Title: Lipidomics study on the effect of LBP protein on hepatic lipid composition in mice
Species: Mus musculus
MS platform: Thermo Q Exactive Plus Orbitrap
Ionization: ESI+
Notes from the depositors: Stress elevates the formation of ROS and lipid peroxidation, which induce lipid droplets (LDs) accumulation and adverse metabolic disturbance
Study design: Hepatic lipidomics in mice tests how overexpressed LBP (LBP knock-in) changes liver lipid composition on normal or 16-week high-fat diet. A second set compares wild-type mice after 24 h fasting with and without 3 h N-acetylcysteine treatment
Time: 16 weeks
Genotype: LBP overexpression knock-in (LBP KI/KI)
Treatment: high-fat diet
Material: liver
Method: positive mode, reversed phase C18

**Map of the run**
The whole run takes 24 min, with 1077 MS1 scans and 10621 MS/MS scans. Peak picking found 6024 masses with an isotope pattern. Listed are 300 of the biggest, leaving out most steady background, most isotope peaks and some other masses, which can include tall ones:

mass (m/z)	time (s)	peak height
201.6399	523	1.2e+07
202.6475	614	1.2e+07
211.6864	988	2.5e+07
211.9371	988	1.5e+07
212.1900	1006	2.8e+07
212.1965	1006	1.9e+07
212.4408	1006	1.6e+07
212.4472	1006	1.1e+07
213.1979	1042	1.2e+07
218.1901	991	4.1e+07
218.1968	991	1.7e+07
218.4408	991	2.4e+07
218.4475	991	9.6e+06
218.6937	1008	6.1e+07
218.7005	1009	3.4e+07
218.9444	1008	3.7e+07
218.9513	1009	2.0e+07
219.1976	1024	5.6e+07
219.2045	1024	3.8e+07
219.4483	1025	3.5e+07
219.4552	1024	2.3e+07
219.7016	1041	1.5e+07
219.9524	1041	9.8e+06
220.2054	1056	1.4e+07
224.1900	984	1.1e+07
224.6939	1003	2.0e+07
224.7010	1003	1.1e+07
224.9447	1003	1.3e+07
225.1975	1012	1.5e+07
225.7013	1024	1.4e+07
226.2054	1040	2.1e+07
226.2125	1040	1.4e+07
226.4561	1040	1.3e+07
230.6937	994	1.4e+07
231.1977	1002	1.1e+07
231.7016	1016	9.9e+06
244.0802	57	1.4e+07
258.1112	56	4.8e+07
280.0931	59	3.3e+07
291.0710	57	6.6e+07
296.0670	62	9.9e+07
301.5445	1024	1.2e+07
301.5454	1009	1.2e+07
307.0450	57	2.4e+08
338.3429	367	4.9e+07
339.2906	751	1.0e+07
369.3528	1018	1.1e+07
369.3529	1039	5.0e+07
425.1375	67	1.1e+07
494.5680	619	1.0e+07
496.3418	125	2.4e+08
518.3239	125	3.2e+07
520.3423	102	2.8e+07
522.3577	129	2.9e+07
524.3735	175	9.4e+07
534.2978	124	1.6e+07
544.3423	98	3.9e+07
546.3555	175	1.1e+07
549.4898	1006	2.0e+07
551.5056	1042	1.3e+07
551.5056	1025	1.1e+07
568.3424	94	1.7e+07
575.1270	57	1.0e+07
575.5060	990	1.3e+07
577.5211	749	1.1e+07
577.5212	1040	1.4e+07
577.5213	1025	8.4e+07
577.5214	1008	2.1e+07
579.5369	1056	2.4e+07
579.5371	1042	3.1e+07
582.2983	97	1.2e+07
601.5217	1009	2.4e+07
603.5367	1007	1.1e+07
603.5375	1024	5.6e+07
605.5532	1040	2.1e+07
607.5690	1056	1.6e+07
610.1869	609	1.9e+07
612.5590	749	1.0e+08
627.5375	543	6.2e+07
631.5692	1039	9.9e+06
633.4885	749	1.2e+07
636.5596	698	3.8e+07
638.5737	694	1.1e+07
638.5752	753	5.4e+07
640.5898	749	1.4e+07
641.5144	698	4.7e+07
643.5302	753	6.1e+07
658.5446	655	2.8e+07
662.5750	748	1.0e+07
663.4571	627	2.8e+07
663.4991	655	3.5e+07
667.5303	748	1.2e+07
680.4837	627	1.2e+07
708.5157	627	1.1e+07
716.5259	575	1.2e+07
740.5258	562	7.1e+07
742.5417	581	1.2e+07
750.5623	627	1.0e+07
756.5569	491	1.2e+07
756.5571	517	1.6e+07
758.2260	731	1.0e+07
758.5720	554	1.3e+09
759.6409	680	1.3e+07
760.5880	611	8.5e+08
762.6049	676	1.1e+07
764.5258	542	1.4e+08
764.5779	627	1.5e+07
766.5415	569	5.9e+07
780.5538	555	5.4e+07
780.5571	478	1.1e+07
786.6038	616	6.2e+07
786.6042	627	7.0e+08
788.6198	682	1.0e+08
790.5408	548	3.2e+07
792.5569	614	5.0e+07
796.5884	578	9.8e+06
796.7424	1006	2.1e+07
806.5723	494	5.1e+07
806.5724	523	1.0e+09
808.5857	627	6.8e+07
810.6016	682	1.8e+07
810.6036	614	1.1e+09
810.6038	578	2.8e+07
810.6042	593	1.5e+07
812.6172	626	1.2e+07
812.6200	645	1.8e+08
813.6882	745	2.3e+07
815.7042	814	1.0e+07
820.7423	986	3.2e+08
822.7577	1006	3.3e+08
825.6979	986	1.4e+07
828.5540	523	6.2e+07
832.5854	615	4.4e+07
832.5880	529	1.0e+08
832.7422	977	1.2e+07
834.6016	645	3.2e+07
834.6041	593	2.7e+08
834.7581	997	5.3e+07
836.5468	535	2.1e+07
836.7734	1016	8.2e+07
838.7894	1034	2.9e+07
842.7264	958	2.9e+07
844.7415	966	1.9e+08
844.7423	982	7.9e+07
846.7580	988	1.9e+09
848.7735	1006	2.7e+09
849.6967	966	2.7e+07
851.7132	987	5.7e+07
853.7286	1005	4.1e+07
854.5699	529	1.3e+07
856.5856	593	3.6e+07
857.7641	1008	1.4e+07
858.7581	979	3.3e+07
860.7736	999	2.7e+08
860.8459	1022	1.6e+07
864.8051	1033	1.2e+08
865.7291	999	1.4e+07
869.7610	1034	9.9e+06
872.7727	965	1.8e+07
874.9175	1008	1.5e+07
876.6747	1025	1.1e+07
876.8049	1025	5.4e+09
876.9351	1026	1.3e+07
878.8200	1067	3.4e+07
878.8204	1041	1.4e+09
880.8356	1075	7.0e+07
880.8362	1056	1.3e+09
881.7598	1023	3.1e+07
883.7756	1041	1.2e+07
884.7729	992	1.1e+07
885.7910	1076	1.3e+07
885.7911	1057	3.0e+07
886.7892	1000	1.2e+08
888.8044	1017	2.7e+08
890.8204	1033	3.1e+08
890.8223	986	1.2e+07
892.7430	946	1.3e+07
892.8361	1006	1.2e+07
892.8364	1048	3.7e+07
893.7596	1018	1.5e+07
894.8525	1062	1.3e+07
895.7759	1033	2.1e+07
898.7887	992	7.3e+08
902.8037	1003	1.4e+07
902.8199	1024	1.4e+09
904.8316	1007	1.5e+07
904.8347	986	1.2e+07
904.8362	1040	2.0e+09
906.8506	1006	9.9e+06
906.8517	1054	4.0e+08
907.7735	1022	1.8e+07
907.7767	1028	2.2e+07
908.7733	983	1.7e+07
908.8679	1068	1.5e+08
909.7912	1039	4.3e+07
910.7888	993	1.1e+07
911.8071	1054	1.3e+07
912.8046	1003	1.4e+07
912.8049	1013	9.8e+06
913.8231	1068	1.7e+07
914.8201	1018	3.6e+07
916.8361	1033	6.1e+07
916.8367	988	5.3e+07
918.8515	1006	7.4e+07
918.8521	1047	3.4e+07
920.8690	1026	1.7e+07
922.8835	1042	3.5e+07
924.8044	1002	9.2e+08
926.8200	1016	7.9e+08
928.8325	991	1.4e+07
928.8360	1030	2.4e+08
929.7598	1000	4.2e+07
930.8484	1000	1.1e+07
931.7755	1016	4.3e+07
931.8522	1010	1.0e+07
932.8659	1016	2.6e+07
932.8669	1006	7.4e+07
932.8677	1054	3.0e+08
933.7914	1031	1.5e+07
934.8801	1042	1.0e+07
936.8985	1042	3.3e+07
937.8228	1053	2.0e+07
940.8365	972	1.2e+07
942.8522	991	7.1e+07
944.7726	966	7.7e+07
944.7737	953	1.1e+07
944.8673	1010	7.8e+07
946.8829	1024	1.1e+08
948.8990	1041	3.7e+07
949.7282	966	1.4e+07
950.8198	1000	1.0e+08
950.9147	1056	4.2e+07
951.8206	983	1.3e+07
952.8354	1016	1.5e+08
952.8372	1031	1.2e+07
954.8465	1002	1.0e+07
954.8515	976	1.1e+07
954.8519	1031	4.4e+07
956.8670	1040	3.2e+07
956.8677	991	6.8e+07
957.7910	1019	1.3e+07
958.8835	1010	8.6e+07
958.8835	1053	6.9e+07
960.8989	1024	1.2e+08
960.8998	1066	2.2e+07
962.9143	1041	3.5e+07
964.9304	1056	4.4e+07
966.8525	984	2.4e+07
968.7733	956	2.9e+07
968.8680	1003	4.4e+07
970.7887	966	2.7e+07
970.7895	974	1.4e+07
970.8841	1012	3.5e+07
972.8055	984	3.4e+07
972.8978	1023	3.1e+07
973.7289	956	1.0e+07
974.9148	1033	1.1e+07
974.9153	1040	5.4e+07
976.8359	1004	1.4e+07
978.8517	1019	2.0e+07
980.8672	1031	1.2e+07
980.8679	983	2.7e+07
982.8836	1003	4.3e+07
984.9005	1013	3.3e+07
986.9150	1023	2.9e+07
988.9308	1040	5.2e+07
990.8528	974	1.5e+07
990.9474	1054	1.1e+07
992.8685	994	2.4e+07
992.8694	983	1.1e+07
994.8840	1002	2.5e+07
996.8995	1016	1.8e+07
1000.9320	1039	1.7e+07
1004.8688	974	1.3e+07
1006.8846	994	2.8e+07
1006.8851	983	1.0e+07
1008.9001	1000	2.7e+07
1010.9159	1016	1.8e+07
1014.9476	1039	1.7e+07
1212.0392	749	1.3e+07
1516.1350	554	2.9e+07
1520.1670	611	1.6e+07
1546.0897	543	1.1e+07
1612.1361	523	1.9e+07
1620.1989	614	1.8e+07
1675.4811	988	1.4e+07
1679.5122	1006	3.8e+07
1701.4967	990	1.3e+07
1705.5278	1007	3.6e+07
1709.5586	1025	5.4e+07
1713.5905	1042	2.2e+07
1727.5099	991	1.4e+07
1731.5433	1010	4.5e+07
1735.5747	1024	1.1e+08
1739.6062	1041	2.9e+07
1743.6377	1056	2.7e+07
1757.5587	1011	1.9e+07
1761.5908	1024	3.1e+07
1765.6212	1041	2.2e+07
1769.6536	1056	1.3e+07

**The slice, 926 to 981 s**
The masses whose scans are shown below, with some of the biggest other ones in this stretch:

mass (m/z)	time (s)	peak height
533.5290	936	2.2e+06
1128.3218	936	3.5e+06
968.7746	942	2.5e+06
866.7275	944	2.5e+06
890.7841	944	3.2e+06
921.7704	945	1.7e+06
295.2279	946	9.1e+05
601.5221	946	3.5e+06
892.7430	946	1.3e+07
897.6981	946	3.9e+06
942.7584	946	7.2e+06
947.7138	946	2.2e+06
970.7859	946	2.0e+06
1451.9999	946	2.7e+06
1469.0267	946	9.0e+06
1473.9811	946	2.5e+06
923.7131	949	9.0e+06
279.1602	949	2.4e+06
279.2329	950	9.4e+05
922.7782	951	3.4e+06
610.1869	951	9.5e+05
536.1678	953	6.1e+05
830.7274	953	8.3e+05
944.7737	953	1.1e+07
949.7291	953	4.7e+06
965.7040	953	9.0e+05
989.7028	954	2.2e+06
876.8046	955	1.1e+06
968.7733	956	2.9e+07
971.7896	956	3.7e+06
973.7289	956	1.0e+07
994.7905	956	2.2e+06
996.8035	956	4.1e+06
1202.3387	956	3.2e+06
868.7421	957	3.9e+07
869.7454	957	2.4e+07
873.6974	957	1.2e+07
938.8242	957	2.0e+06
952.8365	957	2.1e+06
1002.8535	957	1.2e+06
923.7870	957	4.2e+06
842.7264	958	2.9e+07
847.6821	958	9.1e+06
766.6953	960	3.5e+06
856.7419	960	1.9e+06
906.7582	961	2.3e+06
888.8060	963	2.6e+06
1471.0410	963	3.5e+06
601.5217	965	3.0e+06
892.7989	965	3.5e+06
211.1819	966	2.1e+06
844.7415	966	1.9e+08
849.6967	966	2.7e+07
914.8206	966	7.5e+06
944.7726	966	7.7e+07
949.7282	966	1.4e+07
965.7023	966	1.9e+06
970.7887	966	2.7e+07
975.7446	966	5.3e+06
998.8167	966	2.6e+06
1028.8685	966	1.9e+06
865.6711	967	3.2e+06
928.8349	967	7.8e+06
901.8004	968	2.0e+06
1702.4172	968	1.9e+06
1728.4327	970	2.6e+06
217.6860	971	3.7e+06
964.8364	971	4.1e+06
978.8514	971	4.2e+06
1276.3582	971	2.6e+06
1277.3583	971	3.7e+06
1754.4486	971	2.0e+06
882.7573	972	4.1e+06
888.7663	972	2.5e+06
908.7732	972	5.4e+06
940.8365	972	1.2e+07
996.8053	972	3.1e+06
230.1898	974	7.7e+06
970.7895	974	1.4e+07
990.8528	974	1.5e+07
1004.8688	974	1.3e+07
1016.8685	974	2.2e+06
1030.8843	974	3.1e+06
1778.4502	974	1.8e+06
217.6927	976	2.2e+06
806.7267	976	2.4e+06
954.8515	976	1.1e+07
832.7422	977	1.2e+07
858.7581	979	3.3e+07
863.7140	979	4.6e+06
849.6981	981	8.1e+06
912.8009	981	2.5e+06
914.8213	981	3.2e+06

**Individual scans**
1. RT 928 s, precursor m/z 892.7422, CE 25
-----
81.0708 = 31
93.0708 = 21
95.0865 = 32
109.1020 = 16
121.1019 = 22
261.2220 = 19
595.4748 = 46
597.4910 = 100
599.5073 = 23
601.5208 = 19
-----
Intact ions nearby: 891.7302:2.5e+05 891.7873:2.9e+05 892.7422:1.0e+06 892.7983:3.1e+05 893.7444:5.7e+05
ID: [M+NH4]+ of TG 54:8, C57H94O6 (rule-based lipid annotation).

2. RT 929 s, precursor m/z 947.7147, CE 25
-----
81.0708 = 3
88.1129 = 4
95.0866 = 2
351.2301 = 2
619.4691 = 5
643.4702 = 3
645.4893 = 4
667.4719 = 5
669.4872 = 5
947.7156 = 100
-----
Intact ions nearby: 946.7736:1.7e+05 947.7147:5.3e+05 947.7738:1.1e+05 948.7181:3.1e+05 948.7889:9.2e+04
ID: Composition C61H96NaO6+; not identified further. This ion alone may not settle the call.

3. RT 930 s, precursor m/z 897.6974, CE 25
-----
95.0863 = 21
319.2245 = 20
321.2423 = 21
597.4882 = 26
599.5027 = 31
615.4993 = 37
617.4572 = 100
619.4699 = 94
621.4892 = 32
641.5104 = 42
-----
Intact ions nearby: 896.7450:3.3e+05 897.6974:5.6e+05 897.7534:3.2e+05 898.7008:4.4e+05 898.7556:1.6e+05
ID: Comes out with scan 1, and the two masses fit one molecule, C57H94O6, as [M+NH4]+ there and [M+Na]+ here. The ion is then C57H94NaO6+.

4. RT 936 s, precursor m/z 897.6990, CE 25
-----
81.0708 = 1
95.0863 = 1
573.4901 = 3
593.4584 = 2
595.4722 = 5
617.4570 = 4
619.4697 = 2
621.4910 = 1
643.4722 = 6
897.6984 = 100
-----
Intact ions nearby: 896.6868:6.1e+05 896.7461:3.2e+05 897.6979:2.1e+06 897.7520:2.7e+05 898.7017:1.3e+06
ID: Comes out with scan 1, and together they fit one molecule, C57H94O6, as [M+NH4]+ there and [M+Na]+ here. That would make the ion C57H94NaO6+.

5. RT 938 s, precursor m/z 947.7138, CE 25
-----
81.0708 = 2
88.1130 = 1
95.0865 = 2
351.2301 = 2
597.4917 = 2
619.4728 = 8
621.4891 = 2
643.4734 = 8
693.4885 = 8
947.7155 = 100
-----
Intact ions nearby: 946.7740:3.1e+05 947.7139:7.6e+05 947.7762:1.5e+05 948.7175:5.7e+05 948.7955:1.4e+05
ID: Ion formula probably C61H96NaO6+.

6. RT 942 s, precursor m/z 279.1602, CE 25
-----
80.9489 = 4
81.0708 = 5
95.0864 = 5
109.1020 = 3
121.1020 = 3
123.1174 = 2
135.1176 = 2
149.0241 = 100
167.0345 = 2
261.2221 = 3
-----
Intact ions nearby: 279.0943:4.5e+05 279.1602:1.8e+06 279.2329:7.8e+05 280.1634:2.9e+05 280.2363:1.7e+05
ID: C16H23O4+; most likely C16H22O4 as [M+H]+. No structure assigned. Estimated probability 0.95.

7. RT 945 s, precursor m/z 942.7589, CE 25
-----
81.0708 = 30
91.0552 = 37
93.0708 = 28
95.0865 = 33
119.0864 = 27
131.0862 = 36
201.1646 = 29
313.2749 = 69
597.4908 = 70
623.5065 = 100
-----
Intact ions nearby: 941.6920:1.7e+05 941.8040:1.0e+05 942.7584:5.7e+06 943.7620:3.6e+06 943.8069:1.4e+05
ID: [M+NH4]+ of TG 58:11, C61H96O6 (rule-based lipid annotation). Sum composition; the individual chains are not resolved.

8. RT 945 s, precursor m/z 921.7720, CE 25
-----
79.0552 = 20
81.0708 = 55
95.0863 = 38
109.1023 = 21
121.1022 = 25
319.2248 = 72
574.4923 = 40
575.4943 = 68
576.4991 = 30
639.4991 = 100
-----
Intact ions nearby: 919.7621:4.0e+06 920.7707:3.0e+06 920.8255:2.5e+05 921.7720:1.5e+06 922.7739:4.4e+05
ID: Small ions: 109.1023 C8H13+, 95.0863 C7H11+, 81.0708 C6H9+, 79.0552 C6H7+.

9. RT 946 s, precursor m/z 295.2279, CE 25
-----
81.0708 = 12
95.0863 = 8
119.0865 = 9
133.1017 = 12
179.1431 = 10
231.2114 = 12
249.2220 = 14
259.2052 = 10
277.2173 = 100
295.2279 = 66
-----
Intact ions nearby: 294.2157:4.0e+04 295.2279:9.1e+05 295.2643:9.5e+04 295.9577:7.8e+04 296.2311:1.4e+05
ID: Composition C18H31O3+; not identified further.

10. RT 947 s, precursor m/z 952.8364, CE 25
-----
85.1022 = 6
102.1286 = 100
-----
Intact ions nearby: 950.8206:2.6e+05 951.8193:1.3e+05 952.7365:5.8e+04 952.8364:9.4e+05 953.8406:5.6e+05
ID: Ion formula probably C61H110NO6+. Estimated probability 0.69.

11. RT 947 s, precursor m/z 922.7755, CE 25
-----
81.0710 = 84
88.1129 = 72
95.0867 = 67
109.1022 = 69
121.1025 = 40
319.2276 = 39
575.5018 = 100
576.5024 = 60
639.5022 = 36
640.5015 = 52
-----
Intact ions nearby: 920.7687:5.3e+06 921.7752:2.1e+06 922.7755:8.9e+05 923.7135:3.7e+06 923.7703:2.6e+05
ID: Small ions: 109.1022 C8H13+, 95.0867 C7H11+, 88.1129 C5H14N+, 81.0710 C6H9+.

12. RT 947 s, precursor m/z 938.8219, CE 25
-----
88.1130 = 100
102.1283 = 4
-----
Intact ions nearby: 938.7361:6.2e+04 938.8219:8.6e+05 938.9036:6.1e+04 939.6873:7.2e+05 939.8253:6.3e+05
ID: Ion formula probably C60H108NO6+. Estimated probability 0.58.

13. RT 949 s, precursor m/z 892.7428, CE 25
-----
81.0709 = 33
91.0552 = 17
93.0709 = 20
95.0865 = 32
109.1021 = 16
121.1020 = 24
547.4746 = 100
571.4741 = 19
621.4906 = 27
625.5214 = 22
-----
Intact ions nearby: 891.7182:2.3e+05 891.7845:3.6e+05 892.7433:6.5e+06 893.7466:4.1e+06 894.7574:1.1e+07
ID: Lipid: TG 54:8 (C57H94O6, [M+NH4]+).

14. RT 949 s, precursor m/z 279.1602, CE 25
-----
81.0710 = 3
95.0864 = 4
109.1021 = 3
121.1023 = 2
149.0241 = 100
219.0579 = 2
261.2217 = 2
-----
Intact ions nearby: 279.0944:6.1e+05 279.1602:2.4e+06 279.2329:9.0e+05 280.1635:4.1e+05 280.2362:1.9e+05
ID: Composition C16H23O4+; not identified further. Estimated probability 1.00.

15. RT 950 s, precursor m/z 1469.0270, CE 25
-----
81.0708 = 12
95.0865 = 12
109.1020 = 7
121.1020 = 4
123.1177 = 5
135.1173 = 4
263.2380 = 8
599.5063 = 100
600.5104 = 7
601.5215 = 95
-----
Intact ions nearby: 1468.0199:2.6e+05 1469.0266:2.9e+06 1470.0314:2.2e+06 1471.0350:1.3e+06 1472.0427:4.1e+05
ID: Composition C81H148NO17P2+; not identified further. Much of the strong signal is not assigned to this ion.

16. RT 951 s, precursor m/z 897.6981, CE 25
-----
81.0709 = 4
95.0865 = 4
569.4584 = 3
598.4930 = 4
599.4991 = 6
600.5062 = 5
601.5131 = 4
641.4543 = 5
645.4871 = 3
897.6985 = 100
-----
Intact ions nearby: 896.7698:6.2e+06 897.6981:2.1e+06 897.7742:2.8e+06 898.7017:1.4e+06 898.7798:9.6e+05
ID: This mass peaks at the same time as that of scan 1, and together they fit one molecule, C57H94O6, as [M+NH4]+ there and [M+Na]+ here. The ion is then C57H94NaO6+.

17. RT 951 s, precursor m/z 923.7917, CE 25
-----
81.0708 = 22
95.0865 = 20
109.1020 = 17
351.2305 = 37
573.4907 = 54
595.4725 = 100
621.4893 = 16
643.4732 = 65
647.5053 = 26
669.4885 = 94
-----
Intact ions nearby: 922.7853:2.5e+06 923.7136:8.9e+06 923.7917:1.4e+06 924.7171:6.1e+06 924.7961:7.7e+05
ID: Composition C59H104NO6+; not identified further. The selected precursor is its M+1 isotope peak. The spectrum may be mixed.

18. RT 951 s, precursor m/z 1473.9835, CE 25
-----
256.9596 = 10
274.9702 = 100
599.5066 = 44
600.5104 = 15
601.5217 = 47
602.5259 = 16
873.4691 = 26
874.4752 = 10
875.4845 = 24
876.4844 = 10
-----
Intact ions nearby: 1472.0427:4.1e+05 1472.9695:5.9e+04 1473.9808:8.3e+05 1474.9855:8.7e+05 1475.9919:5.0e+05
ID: Comes out with scan 15, and the two masses fit one molecule, C81H144O17P2, as [M+NH4]+ there and [M+Na]+ here. Probably CL 72:7, C81H144O17P2, as [M+Na]+. Much of the strong signal is not assigned to this ion.

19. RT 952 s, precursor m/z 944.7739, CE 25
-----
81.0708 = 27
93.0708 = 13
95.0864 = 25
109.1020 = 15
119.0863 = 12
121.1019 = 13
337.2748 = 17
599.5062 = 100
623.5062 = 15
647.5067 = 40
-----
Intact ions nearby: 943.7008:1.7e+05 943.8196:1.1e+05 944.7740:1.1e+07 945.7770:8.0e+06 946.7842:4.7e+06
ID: [M+NH4]+ of TG 58:10, C61H98O6 (rule-based lipid annotation). Only the total of carbons and double bonds is known.

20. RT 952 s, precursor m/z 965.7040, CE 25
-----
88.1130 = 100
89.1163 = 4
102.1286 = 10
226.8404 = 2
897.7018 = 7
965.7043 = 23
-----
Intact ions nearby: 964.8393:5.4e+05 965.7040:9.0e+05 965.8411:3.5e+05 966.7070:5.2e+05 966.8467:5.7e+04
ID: Appears at about the same time as scan 19, and the two masses fit one molecule, C61H98O6, as [M+NH4]+ there and [M+K]+ here. That would make the ion C61H98KO6+.

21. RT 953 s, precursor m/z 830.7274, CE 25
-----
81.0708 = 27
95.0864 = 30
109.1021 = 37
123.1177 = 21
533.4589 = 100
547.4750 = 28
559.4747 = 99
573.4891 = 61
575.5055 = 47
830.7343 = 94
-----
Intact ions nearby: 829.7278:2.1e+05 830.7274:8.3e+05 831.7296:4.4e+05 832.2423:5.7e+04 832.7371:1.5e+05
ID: [M+NH4]+ of TG 49:4, C52H92O6 (rule-based lipid annotation). Only the total of carbons and double bonds is known.

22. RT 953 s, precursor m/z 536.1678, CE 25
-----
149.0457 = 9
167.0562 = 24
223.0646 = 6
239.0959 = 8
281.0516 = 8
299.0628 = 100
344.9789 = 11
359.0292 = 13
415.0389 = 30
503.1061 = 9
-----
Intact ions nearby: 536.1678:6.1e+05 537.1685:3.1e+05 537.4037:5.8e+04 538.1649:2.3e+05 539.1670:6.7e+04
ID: Likely siloxane background ion. Estimated probability 0.95.

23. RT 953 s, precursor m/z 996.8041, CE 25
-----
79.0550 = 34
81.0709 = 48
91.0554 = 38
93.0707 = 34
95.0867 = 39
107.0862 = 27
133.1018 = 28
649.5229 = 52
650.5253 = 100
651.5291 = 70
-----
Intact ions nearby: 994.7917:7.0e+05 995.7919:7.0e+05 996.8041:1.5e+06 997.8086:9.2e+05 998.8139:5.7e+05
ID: Composition C65H106NO6+; not identified further. Estimated probability 1.00. Class: Glycerolipids.

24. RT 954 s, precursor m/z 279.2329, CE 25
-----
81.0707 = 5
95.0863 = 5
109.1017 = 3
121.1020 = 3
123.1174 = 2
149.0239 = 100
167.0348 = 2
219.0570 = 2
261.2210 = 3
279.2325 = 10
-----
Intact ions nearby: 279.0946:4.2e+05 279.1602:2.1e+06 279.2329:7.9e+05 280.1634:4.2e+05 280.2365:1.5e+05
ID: Composition C18H31O2+; not identified further. A better scan would help confirm this. Much of the strong signal is not assigned to this ion. The spectrum may be mixed.

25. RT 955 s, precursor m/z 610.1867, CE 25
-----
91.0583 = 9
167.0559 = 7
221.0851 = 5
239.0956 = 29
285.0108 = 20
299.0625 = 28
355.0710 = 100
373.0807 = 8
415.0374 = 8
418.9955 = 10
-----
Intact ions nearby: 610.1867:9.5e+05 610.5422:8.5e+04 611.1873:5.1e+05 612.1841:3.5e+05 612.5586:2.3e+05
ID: Likely siloxane background ion. Estimated probability 0.95.

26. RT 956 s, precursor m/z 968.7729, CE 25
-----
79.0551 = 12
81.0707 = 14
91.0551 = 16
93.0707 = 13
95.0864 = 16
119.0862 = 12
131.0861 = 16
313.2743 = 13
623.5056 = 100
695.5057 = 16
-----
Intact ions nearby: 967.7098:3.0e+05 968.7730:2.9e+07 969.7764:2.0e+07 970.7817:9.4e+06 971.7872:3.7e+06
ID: triacylglycerol; TG 60:12; C63H98O6; [M+NH4]+. Only the total of carbons and double bonds is known.

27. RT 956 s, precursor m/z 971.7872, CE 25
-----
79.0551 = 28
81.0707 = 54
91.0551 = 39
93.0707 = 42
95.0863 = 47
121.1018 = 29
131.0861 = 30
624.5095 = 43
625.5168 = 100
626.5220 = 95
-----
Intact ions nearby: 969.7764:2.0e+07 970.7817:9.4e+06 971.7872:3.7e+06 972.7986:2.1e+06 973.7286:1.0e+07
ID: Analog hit: TG 58:11 | [M+NH4]+ | delta +29.0265 | +CH3N. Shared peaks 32, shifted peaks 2. That gives C62H99NO6 ([M+NH4]+). Treat the relationship as a lead only.

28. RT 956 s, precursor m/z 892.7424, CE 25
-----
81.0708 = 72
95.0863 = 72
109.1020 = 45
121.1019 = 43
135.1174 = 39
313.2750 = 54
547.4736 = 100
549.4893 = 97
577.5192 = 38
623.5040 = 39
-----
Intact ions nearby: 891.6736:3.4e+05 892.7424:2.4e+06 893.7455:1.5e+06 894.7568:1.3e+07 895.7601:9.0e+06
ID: Composition C57H98NO6+; not identified further. Estimated probability 0.98.

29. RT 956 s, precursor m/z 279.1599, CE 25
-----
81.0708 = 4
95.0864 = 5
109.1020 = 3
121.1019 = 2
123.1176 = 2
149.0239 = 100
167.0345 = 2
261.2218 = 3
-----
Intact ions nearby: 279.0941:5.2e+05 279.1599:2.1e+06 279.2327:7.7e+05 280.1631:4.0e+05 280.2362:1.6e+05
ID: C16H23O4+; most likely C16H22O4 as [M+H]+. No structure assigned. Estimated probability 0.98.

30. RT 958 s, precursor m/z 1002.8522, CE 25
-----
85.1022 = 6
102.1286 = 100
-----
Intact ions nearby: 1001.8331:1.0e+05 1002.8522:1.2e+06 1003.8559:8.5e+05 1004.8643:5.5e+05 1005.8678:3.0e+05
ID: Composition C65H112NO6+; not identified further. A better scan would help confirm this. Estimated probability 0.96.

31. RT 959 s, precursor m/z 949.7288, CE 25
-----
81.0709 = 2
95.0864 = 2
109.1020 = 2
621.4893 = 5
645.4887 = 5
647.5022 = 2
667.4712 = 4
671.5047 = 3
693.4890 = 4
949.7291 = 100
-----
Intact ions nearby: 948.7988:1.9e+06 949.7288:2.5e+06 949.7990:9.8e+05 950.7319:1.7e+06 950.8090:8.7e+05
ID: Elutes with scan 19, and the two masses fit one molecule, C61H98O6, as [M+NH4]+ there and [M+Na]+ here. The ion is then C61H98NaO6+.

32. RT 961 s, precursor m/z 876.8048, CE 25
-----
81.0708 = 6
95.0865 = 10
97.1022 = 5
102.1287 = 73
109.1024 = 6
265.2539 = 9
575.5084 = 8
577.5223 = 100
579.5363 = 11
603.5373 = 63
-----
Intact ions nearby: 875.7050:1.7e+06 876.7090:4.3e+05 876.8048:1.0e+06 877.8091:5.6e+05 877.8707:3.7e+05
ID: Composition C55H106NO6+; not identified further. Estimated probability 0.99.

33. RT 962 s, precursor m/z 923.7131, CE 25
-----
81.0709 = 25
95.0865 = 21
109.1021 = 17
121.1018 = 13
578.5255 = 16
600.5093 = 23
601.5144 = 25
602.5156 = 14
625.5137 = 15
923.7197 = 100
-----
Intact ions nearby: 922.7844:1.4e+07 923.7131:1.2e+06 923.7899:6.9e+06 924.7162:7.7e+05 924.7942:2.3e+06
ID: Composition C59H96NaO6+; not identified further. A better scan would help confirm this. Estimated probability 0.92. The spectrum may be mixed.

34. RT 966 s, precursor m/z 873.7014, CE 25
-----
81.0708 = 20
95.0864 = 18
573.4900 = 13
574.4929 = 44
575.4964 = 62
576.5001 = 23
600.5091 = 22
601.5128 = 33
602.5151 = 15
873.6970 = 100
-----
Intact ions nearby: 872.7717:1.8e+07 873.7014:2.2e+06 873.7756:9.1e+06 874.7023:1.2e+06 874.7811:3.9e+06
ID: Composition C55H94NaO6+; not identified further. This ion alone may not settle the call. The spectrum may be mixed.

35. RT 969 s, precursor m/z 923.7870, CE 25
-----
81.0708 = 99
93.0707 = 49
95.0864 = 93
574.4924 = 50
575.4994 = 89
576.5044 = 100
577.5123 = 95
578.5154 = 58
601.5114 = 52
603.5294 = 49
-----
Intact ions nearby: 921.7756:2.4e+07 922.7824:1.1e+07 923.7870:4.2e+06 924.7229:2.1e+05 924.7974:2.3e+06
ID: Ion formula probably C58H103N2O6+. This ion alone may not settle the call. Estimated probability 0.66.

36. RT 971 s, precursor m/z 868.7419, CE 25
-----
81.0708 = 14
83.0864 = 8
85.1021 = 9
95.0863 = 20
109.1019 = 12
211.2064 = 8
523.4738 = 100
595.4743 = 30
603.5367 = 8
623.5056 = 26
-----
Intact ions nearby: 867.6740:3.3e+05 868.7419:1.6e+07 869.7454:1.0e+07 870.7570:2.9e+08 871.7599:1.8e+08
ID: triacylglycerol; TG 52:6; C55H94O6; [M+NH4]+. Sum composition; the individual chains are not resolved.

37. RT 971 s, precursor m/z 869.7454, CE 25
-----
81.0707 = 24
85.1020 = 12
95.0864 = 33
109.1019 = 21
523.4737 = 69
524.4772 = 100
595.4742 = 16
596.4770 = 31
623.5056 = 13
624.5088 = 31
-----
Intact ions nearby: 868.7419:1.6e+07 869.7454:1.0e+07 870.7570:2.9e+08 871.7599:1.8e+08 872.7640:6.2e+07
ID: Composition C55H98NO6+; not identified further. The selected precursor is its M+1 isotope peak.

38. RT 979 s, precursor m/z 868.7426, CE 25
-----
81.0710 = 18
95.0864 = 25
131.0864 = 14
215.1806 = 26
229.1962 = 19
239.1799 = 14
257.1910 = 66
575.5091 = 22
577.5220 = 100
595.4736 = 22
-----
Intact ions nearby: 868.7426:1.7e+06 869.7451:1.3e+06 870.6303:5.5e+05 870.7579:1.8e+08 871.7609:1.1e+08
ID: C55H98NO6+; most likely C55H94O6 as [M+NH4]+. No structure assigned. Estimated probability 0.97.

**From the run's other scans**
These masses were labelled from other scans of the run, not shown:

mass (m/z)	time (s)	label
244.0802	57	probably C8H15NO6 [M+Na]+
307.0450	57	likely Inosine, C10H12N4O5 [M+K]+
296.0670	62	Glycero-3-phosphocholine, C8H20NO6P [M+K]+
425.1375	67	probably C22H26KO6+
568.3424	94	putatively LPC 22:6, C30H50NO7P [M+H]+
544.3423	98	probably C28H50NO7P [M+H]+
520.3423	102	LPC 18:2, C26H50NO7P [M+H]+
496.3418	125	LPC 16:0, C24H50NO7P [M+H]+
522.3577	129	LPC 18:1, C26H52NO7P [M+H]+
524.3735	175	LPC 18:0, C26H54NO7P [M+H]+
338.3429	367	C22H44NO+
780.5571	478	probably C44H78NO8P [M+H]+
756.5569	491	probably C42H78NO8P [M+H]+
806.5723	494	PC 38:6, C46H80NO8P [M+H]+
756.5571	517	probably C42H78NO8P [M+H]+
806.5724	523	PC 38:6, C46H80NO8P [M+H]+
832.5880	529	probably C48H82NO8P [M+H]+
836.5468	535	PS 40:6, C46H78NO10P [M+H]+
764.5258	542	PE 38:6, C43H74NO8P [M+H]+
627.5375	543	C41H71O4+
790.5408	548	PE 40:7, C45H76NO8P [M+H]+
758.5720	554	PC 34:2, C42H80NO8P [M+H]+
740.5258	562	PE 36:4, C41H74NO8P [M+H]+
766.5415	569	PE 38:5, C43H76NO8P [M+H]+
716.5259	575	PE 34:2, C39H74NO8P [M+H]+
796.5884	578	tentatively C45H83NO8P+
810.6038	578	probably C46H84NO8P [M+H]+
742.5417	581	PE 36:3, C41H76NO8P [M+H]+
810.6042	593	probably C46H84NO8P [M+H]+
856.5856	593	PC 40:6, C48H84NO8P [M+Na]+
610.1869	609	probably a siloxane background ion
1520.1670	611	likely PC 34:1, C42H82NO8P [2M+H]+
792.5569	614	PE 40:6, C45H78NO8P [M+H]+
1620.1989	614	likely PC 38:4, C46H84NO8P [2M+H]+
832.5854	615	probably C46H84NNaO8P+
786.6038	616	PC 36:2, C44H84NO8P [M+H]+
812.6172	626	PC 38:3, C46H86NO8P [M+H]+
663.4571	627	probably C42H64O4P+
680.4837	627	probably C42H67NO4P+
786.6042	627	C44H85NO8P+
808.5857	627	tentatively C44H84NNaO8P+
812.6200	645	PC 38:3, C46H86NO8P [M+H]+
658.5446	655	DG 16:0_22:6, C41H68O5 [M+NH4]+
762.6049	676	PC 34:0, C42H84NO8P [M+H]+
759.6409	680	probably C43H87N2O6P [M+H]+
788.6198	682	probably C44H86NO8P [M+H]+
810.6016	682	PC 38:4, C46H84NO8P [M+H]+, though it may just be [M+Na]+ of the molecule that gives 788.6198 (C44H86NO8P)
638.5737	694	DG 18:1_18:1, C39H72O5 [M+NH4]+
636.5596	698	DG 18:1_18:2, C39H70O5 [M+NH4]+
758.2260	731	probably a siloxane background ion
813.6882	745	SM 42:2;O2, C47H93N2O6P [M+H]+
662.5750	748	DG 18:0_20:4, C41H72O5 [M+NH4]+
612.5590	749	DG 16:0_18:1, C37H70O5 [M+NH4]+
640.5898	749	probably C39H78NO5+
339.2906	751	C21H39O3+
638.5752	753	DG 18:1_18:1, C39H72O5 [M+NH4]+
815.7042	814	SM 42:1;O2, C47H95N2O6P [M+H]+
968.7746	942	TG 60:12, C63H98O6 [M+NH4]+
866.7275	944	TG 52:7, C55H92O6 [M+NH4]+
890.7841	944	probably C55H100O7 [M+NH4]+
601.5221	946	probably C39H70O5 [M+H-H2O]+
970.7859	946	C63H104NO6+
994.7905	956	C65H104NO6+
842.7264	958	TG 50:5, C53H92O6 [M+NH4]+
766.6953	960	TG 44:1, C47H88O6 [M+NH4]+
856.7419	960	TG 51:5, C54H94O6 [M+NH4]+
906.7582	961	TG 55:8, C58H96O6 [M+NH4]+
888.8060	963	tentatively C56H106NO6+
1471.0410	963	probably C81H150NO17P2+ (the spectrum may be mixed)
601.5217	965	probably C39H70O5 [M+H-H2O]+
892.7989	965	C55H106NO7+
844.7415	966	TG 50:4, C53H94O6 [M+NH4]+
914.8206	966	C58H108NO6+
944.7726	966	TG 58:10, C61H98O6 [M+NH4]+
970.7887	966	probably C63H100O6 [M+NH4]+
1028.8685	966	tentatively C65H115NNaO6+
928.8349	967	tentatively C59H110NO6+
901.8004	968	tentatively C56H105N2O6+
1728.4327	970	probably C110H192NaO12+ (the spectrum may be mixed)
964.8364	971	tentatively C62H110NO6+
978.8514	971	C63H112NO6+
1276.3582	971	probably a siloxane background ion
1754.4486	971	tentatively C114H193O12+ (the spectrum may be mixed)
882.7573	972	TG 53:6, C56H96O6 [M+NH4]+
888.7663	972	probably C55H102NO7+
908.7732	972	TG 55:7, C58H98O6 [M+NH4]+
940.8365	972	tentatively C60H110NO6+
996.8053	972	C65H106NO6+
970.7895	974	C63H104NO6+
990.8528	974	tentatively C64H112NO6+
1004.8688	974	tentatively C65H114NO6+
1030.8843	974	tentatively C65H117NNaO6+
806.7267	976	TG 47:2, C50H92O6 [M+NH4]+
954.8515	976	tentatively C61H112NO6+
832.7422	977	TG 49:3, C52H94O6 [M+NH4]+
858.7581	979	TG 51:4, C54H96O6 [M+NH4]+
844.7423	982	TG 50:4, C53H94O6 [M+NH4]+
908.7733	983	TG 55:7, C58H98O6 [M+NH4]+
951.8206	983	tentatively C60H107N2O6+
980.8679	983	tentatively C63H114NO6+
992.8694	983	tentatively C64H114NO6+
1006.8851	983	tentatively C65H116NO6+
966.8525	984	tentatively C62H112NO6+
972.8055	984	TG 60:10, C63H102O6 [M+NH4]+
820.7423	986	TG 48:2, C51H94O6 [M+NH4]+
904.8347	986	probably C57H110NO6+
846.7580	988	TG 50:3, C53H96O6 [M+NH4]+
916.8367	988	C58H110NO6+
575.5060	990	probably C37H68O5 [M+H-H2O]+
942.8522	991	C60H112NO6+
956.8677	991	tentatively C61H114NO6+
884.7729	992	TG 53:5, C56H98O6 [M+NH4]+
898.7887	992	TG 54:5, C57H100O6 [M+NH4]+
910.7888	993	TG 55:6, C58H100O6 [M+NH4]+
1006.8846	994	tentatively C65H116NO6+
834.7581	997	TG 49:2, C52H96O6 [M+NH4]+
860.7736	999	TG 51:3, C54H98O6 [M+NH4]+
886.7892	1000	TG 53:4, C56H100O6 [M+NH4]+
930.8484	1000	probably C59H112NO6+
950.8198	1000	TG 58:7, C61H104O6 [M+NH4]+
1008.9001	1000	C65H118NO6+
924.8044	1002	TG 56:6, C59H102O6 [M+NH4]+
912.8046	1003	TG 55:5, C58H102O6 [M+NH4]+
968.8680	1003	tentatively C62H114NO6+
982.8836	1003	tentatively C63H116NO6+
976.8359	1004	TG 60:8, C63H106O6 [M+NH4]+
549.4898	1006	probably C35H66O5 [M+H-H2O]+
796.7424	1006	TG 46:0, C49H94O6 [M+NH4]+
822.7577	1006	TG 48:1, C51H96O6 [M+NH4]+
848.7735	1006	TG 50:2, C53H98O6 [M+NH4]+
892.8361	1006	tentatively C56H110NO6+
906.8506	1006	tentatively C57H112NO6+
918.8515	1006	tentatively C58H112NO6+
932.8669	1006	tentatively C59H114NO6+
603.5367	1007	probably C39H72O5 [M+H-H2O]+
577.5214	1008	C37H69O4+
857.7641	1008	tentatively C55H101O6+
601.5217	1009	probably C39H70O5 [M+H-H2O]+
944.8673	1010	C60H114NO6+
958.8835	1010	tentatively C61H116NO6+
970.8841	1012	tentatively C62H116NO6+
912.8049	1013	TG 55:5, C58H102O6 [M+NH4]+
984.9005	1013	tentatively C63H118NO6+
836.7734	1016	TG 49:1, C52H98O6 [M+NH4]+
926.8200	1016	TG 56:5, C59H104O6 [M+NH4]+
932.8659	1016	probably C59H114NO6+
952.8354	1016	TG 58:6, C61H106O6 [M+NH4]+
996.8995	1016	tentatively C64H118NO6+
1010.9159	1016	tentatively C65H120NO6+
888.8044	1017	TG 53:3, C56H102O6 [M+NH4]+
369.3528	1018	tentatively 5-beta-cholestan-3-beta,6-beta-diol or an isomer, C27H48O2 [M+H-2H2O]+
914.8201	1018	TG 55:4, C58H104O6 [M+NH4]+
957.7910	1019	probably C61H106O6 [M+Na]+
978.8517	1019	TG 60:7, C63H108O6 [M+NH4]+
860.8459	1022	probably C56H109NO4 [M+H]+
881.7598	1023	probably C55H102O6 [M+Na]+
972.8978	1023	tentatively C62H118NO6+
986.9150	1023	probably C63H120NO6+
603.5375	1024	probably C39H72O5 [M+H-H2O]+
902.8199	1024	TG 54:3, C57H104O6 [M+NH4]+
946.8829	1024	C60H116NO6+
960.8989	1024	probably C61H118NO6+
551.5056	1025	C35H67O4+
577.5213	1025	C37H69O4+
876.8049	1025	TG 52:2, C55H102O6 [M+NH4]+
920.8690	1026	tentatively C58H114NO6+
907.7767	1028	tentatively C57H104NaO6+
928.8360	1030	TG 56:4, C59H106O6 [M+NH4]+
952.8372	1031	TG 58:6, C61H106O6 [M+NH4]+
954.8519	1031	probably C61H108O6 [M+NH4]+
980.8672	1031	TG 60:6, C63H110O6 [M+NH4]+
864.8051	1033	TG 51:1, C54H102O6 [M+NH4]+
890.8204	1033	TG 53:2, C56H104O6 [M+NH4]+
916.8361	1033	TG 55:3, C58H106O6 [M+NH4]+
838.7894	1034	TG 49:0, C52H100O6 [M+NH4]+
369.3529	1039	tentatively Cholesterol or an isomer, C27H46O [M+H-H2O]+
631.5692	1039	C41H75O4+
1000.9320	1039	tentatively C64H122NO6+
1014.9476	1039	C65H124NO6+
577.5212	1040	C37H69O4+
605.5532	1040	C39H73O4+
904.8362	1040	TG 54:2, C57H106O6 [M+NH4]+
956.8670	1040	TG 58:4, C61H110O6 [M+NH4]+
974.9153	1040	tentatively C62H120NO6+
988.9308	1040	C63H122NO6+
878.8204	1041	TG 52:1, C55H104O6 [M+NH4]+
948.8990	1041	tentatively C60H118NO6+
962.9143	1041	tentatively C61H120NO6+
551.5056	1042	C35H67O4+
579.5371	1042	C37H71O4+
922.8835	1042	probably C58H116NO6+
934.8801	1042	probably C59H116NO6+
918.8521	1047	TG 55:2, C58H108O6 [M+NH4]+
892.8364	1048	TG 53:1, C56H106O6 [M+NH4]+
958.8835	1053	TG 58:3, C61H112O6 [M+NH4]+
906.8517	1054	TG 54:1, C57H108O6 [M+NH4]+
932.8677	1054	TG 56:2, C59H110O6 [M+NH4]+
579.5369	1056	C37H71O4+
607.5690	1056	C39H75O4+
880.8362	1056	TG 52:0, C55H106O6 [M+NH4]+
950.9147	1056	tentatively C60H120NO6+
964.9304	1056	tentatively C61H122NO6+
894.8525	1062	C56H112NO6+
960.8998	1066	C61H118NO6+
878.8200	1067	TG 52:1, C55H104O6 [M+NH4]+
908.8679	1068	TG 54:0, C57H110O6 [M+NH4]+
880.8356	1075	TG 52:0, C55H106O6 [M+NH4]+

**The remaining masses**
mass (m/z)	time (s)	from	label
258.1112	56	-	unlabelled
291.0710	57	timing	probably [M+Na]+ of the molecule that gives 307.0450 (likely Inosine)
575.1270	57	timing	probably [2M+K]+ of the molecule that gives 307.0450 (likely Inosine)
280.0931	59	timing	probably [M+Na]+ of the molecule that gives 296.0670 (Glycero-3-phosphocholine)
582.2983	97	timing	probably [M+K]+ of the molecule that gives 544.3423 (C28H50NO7P)
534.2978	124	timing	probably [M+K]+ of the molecule that gives 496.3418 (LPC 16:0)
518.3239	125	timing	probably [M+Na]+ of the molecule that gives 496.3418 (LPC 16:0)
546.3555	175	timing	probably [M+Na]+ of the molecule that gives 524.3735 (LPC 18:0)
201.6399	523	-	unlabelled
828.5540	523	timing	probably [M+Na]+ of the molecule that gives 806.5724 (PC 38:6)
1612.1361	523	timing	probably [2M+H]+ of the molecule that gives 806.5724 (PC 38:6)
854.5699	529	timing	probably [M+Na]+ of the molecule that gives 832.5880 (C48H82NO8P)
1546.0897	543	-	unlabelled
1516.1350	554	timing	probably [2M+H]+ of the molecule that gives 758.5720 (PC 34:2)
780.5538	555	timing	probably [M+Na]+ of the molecule that gives 758.5720 (PC 34:2)
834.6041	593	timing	probably [M+H]+ of the molecule that gives 856.5856 (PC 40:6)
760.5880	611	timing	probably [M+H]+ of the molecule that gives 1520.1670 (likely PC 34:1)
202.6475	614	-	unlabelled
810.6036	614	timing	probably [M+H]+ of the molecule that gives 1620.1989 (likely PC 38:4)
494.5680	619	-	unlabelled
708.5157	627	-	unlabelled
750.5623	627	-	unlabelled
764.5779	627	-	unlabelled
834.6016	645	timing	probably [M+Na]+ of the molecule that gives 812.6200 (PC 38:3)
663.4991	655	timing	probably [M+Na]+ of the molecule that gives 658.5446 (DG 16:0_22:6)
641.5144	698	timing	probably [M+Na]+ of the molecule that gives 636.5596 (DG 18:1_18:2)
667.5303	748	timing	probably [M+Na]+ of the molecule that gives 662.5750 (DG 18:0_20:4)
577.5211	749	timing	probably [M+H-H2O]+ of the molecule that gives 612.5590 (DG 16:0_18:1)
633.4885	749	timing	probably [M+K]+ of the molecule that gives 612.5590 (DG 16:0_18:1)
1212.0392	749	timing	probably [2M+Na]+ of the molecule that gives 612.5590 (DG 16:0_18:1)
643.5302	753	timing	probably [M+Na]+ of the molecule that gives 638.5752 (DG 18:1_18:1)
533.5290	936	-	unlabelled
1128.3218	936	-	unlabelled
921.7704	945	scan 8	unlabelled
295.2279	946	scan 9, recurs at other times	probably C18H31O3+ (perhaps background, or a peak's tail)
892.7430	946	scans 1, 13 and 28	TG 54:8, C57H94O6 [M+NH4]+
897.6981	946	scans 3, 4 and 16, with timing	probably [M+Na]+ of the molecule that gives 892.7430 (TG 54:8)
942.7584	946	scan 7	TG 58:11, C61H96O6 [M+NH4]+
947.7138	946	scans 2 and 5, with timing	probably [M+Na]+ of the molecule that gives 942.7584 (TG 58:11)
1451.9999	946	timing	probably [M+H]+ of the molecule that gives 1473.9811 (likely CL 72:7)
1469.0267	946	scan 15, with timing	probably [M+NH4]+ of the molecule that gives 1473.9811 (likely CL 72:7)
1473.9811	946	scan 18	likely CL 72:7, C81H144O17P2 [M+Na]+ (the spectrum may be mixed)
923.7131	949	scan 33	probably C59H96NaO6+ (the spectrum may be mixed)
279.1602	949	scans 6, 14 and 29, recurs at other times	probably C16H22O4 [M+H]+ (perhaps background, or a peak's tail)
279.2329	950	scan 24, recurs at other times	probably C18H31O2+ (the spectrum may be mixed) (perhaps background, or a peak's tail)
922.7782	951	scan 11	unlabelled
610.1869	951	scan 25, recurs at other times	probably a siloxane background ion (perhaps background, or a peak's tail)
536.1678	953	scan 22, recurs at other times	probably a siloxane background ion (perhaps background, or a peak's tail)
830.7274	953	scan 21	TG 49:4, C52H92O6 [M+NH4]+
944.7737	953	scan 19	TG 58:10, C61H98O6 [M+NH4]+
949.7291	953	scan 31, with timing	probably [M+Na]+ of the molecule that gives 944.7737 (TG 58:10)
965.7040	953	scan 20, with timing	probably [M+K]+ of the molecule that gives 944.7737 (TG 58:10)
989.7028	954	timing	probably [M+K]+ of the molecule that gives 968.7733 (TG 60:12)
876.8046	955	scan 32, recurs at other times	C55H106NO6+ (perhaps background, or a peak's tail)
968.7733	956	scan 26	TG 60:12, C63H98O6 [M+NH4]+
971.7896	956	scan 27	probably C62H99NO6 [M+NH4]+
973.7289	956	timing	probably [M+Na]+ of the molecule that gives 968.7733 (TG 60:12)
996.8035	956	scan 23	C65H106NO6+
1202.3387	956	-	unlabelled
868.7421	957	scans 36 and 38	TG 52:6, C55H94O6 [M+NH4]+
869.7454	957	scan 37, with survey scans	probably an isotope peak of 868.7421
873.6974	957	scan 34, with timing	probably [M+Na]+ of the molecule that gives 868.7421 (TG 52:6)
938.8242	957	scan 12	tentatively C60H108NO6+
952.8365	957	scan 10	tentatively C61H110NO6+
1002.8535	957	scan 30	probably C65H112NO6+
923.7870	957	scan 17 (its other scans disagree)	perhaps an isotope peak of C59H104NO6+
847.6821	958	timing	probably [M+Na]+ of the molecule that gives 842.7264 (TG 50:5)
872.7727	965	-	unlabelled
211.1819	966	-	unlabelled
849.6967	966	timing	probably [M+Na]+ of the molecule that gives 844.7415 (TG 50:4)
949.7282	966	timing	probably [M+Na]+ of the molecule that gives 944.7726 (TG 58:10)
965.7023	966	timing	probably [M+K]+ of the molecule that gives 944.7726 (TG 58:10)
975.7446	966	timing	probably [M+Na]+ of the molecule that gives 970.7887 (C63H100O6)
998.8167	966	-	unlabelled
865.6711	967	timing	probably [M+K]+ of the molecule that gives 844.7415 (TG 50:4)
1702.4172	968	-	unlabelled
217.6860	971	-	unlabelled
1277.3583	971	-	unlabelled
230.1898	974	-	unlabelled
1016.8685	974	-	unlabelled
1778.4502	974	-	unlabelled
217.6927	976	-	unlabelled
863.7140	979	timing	probably [M+Na]+ of the molecule that gives 858.7581 (TG 51:4)
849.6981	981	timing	probably [M+Na]+ of the molecule that gives 844.7423 (TG 50:4)
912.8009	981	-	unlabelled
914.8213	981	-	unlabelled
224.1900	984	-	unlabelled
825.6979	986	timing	probably [M+Na]+ of the molecule that gives 820.7423 (TG 48:2)
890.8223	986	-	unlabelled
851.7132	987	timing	probably [M+Na]+ of the molecule that gives 846.7580 (TG 50:3)
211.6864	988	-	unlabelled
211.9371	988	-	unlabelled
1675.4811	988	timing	probably [2M+NH4]+ of the molecule that gives 846.7580 (TG 50:3)
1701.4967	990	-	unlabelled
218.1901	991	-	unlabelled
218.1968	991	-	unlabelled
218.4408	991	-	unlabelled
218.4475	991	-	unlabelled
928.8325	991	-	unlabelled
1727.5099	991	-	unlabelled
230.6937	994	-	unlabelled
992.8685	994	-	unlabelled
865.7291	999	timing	probably [M+Na]+ of the molecule that gives 860.7736 (TG 51:3)
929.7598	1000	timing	probably [M+Na]+ of the molecule that gives 924.8044 (TG 56:6)
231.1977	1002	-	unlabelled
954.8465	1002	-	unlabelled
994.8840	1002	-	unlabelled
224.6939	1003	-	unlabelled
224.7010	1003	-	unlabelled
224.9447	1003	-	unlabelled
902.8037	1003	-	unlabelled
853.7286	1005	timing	probably [M+Na]+ of the molecule that gives 848.7735 (TG 50:2)
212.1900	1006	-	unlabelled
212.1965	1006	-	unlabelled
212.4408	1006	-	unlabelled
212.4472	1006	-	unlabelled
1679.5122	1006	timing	probably [2M+NH4]+ of the molecule that gives 848.7735 (TG 50:2)
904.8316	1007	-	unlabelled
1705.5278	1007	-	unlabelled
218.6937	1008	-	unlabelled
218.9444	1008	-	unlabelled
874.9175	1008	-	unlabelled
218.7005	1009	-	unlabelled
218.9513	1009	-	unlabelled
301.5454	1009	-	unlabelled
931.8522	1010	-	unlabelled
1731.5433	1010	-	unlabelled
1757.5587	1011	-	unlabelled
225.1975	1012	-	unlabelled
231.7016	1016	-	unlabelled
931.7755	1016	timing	probably [M+Na]+ of the molecule that gives 926.8200 (TG 56:5)
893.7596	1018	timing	probably [M+Na]+ of the molecule that gives 888.8044 (TG 53:3)
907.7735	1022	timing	probably [M+Na]+ of the molecule that gives 902.8199 (TG 54:3)
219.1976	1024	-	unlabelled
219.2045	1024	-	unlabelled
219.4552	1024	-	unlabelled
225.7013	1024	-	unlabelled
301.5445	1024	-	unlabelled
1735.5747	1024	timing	probably [2M+NH4]+ of the molecule that gives 876.8049 (TG 52:2)
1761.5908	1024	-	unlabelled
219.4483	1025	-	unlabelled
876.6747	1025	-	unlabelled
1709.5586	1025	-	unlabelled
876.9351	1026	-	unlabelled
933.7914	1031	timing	probably [M+Na]+ of the molecule that gives 928.8360 (TG 56:4)
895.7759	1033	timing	probably [M+Na]+ of the molecule that gives 890.8204 (TG 53:2)
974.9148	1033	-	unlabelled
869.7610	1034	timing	probably [M+Na]+ of the molecule that gives 864.8051 (TG 51:1)
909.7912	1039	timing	probably [M+Na]+ of the molecule that gives 904.8362 (TG 54:2)
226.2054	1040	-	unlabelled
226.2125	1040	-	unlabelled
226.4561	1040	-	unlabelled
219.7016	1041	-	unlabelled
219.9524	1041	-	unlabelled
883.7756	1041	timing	probably [M+Na]+ of the molecule that gives 878.8204 (TG 52:1)
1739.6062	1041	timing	probably [2M+NH4]+ of the molecule that gives 878.8204 (TG 52:1)
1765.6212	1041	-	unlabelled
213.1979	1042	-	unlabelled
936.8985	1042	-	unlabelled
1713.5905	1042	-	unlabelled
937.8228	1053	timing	probably [M+Na]+ of the molecule that gives 932.8677 (TG 56:2)
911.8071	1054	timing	probably [M+Na]+ of the molecule that gives 906.8517 (TG 54:1)
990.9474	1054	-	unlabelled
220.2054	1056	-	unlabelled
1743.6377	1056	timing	probably [2M+NH4]+ of the molecule that gives 880.8362 (TG 52:0)
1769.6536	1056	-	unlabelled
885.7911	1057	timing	probably [M+Na]+ of the molecule that gives 880.8362 (TG 52:0)
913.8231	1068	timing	probably [M+Na]+ of the molecule that gives 908.8679 (TG 54:0)
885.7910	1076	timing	probably [M+Na]+ of the molecule that gives 880.8356 (TG 52:0)

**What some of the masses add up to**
- At 57 s, 3 masses probably come from one molecule, likely Inosine (C10H12N4O5): 307.0450 [M+K]+, 291.0710 [M+Na]+ and 575.1270 [2M+K]+.
- At 62 s, 2 masses probably come from one molecule, Glycero-3-phosphocholine (C8H20NO6P): 296.0670 [M+K]+ and 280.0931 [M+Na]+.
- At 98 s, 2 masses probably come from one molecule, C28H50NO7P: 544.3423 [M+H]+ and 582.2983 [M+K]+.
- At 125 s, 3 masses probably come from one molecule, LPC 16:0 (C24H50NO7P): 496.3418 [M+H]+, 518.3239 [M+Na]+ and 534.2978 [M+K]+.
- At 175 s, 2 masses probably come from one molecule, LPC 18:0 (C26H54NO7P): 524.3735 [M+H]+ and 546.3555 [M+Na]+.
- At 523 s, 3 masses probably come from one molecule, PC 38:6 (C46H80NO8P): 806.5724 [M+H]+, 828.5540 [M+Na]+ and 1612.1361 [2M+H]+.
- At 529 s, 2 masses probably come from one molecule, C48H82NO8P: 832.5880 [M+H]+ and 854.5699 [M+Na]+.
- At 554 s, 3 masses probably come from one molecule, PC 34:2 (C42H80NO8P): 758.5720 [M+H]+, 780.5538 [M+Na]+ and 1516.1350 [2M+H]+.
- At 593 s, 2 masses probably come from one molecule, PC 40:6 (C48H84NO8P): 856.5856 [M+Na]+ and 834.6041 [M+H]+.
- At 611 s, 2 masses probably come from one molecule, likely PC 34:1 (C42H82NO8P): 1520.1670 [2M+H]+ and 760.5880 [M+H]+.
- At 614 s, 2 masses probably come from one molecule, likely PC 38:4 (C46H84NO8P): 1620.1989 [2M+H]+ and 810.6036 [M+H]+.
- At 645 s, 2 masses probably come from one molecule, PC 38:3 (C46H86NO8P): 812.6200 [M+H]+ and 834.6016 [M+Na]+.
- At 655 s, 2 masses probably come from one molecule, DG 16:0_22:6 (C41H68O5): 658.5446 [M+NH4]+ and 663.4991 [M+Na]+.
- At 698 s, 2 masses probably come from one molecule, DG 18:1_18:2 (C39H70O5): 636.5596 [M+NH4]+ and 641.5144 [M+Na]+.
- At 748 s, 2 masses probably come from one molecule, DG 18:0_20:4 (C41H72O5): 662.5750 [M+NH4]+ and 667.5303 [M+Na]+.
- At 749 s, 4 masses probably come from one molecule, DG 16:0_18:1 (C37H70O5): 612.5590 [M+NH4]+, 633.4885 [M+K]+, 577.5211 [M+H-H2O]+ and 1212.0392 [2M+Na]+.
- At 753 s, 2 masses probably come from one molecule, DG 18:1_18:1 (C39H72O5): 638.5752 [M+NH4]+ and 643.5302 [M+Na]+.
- At 946 s, 2 masses probably come from one molecule, TG 54:8 (C57H94O6): 892.7430 [M+NH4]+ and 897.6981 [M+Na]+.
- At 946 s, 2 masses probably come from one molecule, TG 58:11 (C61H96O6): 942.7584 [M+NH4]+ and 947.7138 [M+Na]+.
- At 946 s, 3 masses probably come from one molecule, likely CL 72:7 (C81H144O17P2): 1473.9811 [M+Na]+, 1451.9999 [M+H]+ and 1469.0267 [M+NH4]+.
- At 953 s, 3 masses probably come from one molecule, TG 58:10 (C61H98O6): 944.7737 [M+NH4]+, 949.7291 [M+Na]+ and 965.7040 [M+K]+.
- At 956 s, 3 masses probably come from one molecule, TG 60:12 (C63H98O6): 968.7733 [M+NH4]+, 973.7289 [M+Na]+ and 989.7028 [M+K]+.
- At 957 s, 2 masses probably come from one molecule, TG 52:6 (C55H94O6): 868.7421 [M+NH4]+ and 873.6974 [M+Na]+.
- At 958 s, 2 masses probably come from one molecule, TG 50:5 (C53H92O6): 842.7264 [M+NH4]+ and 847.6821 [M+Na]+.
- At 966 s, 3 masses probably come from one molecule, TG 50:4 (C53H94O6): 844.7415 [M+NH4]+, 849.6967 [M+Na]+ and 865.6711 [M+K]+.
- At 966 s, 3 masses probably come from one molecule, TG 58:10 (C61H98O6): 944.7726 [M+NH4]+, 949.7282 [M+Na]+ and 965.7023 [M+K]+.
- At 966 s, 2 masses probably come from one molecule, C63H100O6: 970.7887 [M+NH4]+ and 975.7446 [M+Na]+.
- At 979 s, 2 masses probably come from one molecule, TG 51:4 (C54H96O6): 858.7581 [M+NH4]+ and 863.7140 [M+Na]+.
- At 982 s, 2 masses probably come from one molecule, TG 50:4 (C53H94O6): 844.7423 [M+NH4]+ and 849.6981 [M+Na]+.
- At 986 s, 2 masses probably come from one molecule, TG 48:2 (C51H94O6): 820.7423 [M+NH4]+ and 825.6979 [M+Na]+.
- At 988 s, 3 masses probably come from one molecule, TG 50:3 (C53H96O6): 846.7580 [M+NH4]+, 851.7132 [M+Na]+ and 1675.4811 [2M+NH4]+.
- At 999 s, 2 masses probably come from one molecule, TG 51:3 (C54H98O6): 860.7736 [M+NH4]+ and 865.7291 [M+Na]+.
- At 1002 s, 2 masses probably come from one molecule, TG 56:6 (C59H102O6): 924.8044 [M+NH4]+ and 929.7598 [M+Na]+.
- At 1006 s, 3 masses probably come from one molecule, TG 50:2 (C53H98O6): 848.7735 [M+NH4]+, 853.7286 [M+Na]+ and 1679.5122 [2M+NH4]+.
- At 1016 s, 2 masses probably come from one molecule, TG 56:5 (C59H104O6): 926.8200 [M+NH4]+ and 931.7755 [M+Na]+.
- At 1017 s, 2 masses probably come from one molecule, TG 53:3 (C56H102O6): 888.8044 [M+NH4]+ and 893.7596 [M+Na]+.
- At 1024 s, 2 masses probably come from one molecule, TG 54:3 (C57H104O6): 902.8199 [M+NH4]+ and 907.7735 [M+Na]+.
- At 1025 s, 2 masses probably come from one molecule, TG 52:2 (C55H102O6): 876.8049 [M+NH4]+ and 1735.5747 [2M+NH4]+.
- At 1030 s, 2 masses probably come from one molecule, TG 56:4 (C59H106O6): 928.8360 [M+NH4]+ and 933.7914 [M+Na]+.
- At 1033 s, 2 masses probably come from one molecule, TG 53:2 (C56H104O6): 890.8204 [M+NH4]+ and 895.7759 [M+Na]+.
- At 1033 s, 2 masses probably come from one molecule, TG 51:1 (C54H102O6): 864.8051 [M+NH4]+ and 869.7610 [M+Na]+.
- At 1040 s, 2 masses probably come from one molecule, TG 54:2 (C57H106O6): 904.8362 [M+NH4]+ and 909.7912 [M+Na]+.
- At 1041 s, 3 masses probably come from one molecule, TG 52:1 (C55H104O6): 878.8204 [M+NH4]+, 883.7756 [M+Na]+ and 1739.6062 [2M+NH4]+.
- At 1054 s, 2 masses probably come from one molecule, TG 54:1 (C57H108O6): 906.8517 [M+NH4]+ and 911.8071 [M+Na]+.
- At 1054 s, 2 masses probably come from one molecule, TG 56:2 (C59H110O6): 932.8677 [M+NH4]+ and 937.8228 [M+Na]+.
- At 1056 s, 3 masses probably come from one molecule, TG 52:0 (C55H106O6): 880.8362 [M+NH4]+, 885.7911 [M+Na]+ and 1743.6377 [2M+NH4]+.
- At 1068 s, 2 masses probably come from one molecule, TG 54:0 (C57H110O6): 908.8679 [M+NH4]+ and 913.8231 [M+Na]+.
- At 1075 s, 2 masses probably come from one molecule, TG 52:0 (C55H106O6): 880.8356 [M+NH4]+ and 885.7910 [M+Na]+.